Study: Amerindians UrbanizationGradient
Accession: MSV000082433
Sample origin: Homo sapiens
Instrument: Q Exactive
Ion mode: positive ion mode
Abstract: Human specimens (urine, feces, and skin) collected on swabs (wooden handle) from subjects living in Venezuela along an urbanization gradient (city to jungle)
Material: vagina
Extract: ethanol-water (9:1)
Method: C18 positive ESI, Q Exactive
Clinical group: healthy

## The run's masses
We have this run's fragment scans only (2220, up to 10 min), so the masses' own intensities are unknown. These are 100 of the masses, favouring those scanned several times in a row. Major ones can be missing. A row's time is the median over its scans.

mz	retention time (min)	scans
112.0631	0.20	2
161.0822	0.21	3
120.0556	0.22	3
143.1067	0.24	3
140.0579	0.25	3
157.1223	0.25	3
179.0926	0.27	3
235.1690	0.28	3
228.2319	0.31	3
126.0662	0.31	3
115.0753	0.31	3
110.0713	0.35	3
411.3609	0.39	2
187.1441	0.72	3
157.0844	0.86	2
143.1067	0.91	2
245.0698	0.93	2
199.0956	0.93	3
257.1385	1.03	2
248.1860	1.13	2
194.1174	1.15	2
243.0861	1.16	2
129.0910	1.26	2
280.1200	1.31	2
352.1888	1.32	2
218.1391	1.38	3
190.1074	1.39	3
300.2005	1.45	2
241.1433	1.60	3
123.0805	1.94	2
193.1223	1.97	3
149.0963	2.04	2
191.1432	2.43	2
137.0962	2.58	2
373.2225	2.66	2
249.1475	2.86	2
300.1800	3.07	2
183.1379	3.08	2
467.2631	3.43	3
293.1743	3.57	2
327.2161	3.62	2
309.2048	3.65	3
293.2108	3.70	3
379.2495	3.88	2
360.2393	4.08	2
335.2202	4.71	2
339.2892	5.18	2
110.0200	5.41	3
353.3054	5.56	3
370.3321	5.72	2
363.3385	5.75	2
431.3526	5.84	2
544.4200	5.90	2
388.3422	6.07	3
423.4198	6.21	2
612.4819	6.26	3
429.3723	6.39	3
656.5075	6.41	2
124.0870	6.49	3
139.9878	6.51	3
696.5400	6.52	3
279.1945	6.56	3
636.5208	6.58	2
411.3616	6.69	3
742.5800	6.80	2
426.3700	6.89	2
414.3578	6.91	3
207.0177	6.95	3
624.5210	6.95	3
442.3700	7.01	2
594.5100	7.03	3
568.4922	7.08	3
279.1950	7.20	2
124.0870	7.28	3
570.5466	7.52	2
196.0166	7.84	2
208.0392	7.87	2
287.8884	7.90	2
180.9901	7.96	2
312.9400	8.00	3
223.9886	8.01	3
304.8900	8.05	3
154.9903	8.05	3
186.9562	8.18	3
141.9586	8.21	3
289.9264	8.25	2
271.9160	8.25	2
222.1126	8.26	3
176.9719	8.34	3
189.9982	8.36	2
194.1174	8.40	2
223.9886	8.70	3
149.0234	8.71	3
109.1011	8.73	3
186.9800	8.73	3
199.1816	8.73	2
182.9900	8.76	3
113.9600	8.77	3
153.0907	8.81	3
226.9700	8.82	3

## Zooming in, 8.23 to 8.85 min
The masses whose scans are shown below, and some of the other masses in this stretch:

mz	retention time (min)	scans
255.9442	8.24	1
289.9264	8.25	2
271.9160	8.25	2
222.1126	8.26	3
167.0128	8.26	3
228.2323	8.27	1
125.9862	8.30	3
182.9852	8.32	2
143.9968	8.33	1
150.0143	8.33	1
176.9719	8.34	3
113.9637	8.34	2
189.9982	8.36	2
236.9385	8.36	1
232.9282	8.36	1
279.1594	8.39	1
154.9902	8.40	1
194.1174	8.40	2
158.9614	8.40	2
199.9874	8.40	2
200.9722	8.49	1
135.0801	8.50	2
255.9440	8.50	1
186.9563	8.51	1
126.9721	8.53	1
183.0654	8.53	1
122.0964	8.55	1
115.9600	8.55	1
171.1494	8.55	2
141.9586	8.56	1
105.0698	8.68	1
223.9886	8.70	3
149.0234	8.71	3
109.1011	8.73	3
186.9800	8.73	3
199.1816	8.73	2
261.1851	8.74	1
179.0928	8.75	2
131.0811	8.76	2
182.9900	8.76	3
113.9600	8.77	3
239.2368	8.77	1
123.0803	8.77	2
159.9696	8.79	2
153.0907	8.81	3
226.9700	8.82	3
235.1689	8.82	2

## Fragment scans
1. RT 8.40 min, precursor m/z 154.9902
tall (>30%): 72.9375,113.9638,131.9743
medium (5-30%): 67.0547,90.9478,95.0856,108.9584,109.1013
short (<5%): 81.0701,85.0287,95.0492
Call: Likely inorganic or metal-containing ion.

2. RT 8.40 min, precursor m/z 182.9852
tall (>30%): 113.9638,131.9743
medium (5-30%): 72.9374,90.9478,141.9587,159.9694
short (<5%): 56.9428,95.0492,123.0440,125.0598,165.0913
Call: Likely inorganic or metal-containing ion.

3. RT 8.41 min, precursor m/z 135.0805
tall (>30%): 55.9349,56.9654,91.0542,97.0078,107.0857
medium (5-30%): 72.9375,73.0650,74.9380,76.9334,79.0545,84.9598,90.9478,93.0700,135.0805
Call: Losses from the precursor: CO to 107.0857, C2H2O to 93.0700. Composition C9H11O+; not identified further. May be an in-source fragment.

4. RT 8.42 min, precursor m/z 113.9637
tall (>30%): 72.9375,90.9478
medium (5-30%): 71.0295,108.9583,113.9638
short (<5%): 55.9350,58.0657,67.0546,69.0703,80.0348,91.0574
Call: Reads as iron adduct ion (FeC2H4NO+).

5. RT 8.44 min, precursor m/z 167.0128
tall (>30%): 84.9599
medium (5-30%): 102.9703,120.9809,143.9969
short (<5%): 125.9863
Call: Likely inorganic or metal-containing ion.

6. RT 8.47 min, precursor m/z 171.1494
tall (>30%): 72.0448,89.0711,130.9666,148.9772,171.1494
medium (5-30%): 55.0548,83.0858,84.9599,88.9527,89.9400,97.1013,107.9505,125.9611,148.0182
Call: Tentative composition C9H19N2O+. Much of the strong signal is not assigned to this ion.

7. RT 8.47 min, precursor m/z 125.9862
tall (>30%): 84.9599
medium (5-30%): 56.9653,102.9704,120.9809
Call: Reads as calcium adduct ion (CaC3H4NO2+).

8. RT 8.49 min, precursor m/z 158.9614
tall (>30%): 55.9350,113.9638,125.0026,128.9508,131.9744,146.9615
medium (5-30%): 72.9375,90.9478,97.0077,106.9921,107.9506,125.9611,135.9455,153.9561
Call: Likely salt cluster ion.

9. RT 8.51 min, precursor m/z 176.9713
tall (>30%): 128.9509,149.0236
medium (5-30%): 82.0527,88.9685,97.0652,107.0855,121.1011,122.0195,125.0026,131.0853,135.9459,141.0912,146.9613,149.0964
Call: Likely inorganic or metal-containing ion. This scan alone may not settle the call.

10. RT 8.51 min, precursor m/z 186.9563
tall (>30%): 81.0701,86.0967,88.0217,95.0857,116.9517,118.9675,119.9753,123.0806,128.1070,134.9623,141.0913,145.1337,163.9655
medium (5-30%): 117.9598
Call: Likely inorganic or metal-containing ion. This scan alone may not settle the call.

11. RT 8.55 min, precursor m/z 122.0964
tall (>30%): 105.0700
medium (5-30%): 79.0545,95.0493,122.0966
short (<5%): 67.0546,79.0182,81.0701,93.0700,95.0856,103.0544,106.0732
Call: Composition C8H12N+; not identified further.

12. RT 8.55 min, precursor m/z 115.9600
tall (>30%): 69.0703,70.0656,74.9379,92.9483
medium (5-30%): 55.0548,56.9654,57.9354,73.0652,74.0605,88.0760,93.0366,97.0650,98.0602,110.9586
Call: Unknown.

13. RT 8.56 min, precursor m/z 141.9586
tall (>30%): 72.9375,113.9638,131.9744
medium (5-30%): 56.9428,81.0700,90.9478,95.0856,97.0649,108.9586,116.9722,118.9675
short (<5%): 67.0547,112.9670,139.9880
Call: Likely inorganic or metal-containing ion.

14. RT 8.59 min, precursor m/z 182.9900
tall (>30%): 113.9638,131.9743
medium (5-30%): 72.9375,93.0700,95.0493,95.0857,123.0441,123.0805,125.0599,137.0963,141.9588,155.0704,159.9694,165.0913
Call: Likely inorganic or metal-containing ion. This scan alone may not settle the call.

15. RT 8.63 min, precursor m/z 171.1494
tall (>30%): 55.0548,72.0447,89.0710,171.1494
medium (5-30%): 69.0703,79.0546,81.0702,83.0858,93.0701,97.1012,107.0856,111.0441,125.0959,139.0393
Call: Ion C9H19N2O+, likely [M+H]+ of C9H18N2O; structure open. This scan alone may not settle the call.
Candidates for C9H18N2O [M+H]+, with the chance of each:
- 3-Cyclohexyl-1,1-dimethylurea, CN(C)C(=O)NC1CCCCC1 (0.19)
- other (0.81)

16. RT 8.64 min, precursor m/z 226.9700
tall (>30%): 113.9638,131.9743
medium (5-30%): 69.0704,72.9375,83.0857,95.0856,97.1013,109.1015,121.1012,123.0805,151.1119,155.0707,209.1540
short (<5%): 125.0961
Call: Reads as iron adduct ion (FeC7H9NO2S+).

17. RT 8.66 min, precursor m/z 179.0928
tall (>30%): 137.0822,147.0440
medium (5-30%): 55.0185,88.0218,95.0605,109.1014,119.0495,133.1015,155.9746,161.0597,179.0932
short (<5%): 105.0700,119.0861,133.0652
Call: Losses from the precursor: C2H2O to 137.0822. Ion C8H11N4O+, likely [M+H]+ of C8H10N4O; structure open. This scan alone may not settle the call.

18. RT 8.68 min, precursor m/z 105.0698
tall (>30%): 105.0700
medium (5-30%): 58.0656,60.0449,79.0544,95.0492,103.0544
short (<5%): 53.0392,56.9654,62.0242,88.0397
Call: Tentative composition C8H9+.

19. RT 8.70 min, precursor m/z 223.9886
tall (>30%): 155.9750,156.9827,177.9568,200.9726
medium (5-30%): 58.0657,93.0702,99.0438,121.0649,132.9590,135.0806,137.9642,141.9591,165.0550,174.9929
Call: Likely inorganic or metal-containing ion.

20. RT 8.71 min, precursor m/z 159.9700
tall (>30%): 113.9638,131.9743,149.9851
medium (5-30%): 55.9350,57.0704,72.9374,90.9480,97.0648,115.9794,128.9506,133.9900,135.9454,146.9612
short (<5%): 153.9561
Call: Likely inorganic or metal-containing ion.

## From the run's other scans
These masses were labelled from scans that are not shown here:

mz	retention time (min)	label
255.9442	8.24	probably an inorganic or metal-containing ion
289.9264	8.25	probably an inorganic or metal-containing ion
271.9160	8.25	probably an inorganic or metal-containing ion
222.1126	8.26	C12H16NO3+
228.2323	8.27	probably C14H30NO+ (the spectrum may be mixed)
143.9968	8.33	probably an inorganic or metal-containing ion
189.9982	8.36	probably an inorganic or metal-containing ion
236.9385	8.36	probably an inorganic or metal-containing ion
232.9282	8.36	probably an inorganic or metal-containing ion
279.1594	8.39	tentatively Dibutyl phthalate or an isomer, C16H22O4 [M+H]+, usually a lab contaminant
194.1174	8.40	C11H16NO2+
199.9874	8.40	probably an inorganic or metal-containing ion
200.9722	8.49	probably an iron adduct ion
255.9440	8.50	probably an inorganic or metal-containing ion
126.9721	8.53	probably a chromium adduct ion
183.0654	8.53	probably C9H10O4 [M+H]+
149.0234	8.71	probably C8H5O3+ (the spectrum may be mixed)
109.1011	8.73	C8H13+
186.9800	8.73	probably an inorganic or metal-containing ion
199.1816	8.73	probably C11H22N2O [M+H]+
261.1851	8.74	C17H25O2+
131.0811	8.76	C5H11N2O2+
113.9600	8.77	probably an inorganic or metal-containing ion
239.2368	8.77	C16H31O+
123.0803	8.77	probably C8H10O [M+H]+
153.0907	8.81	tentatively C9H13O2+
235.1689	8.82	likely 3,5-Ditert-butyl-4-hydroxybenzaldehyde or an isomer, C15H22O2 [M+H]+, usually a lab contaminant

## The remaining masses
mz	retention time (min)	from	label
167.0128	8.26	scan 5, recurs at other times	probably an inorganic or metal-containing ion (perhaps background, or a peak's tail)
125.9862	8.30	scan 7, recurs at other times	probably a calcium adduct ion (perhaps background, or a peak's tail)
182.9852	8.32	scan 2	probably an inorganic or metal-containing ion
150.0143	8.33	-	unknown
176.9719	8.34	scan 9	probably an inorganic or metal-containing ion
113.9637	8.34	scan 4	probably an iron adduct ion
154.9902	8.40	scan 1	probably an inorganic or metal-containing ion
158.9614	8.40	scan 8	probably a salt cluster ion
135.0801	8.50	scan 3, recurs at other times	probably C9H11O+ (perhaps background, or a peak's tail)
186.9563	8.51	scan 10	probably an inorganic or metal-containing ion
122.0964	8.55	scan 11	C8H12N+
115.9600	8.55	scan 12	unknown
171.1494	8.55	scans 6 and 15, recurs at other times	probably C9H18N2O [M+H]+ (perhaps background, or a peak's tail)
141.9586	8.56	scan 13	probably an inorganic or metal-containing ion
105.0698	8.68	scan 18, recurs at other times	tentatively C8H9+ (perhaps background, or a peak's tail)
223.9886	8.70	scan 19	probably an inorganic or metal-containing ion
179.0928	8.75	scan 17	probably C8H10N4O [M+H]+
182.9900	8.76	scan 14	probably an inorganic or metal-containing ion
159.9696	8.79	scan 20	probably an inorganic or metal-containing ion
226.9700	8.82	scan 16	probably an iron adduct ion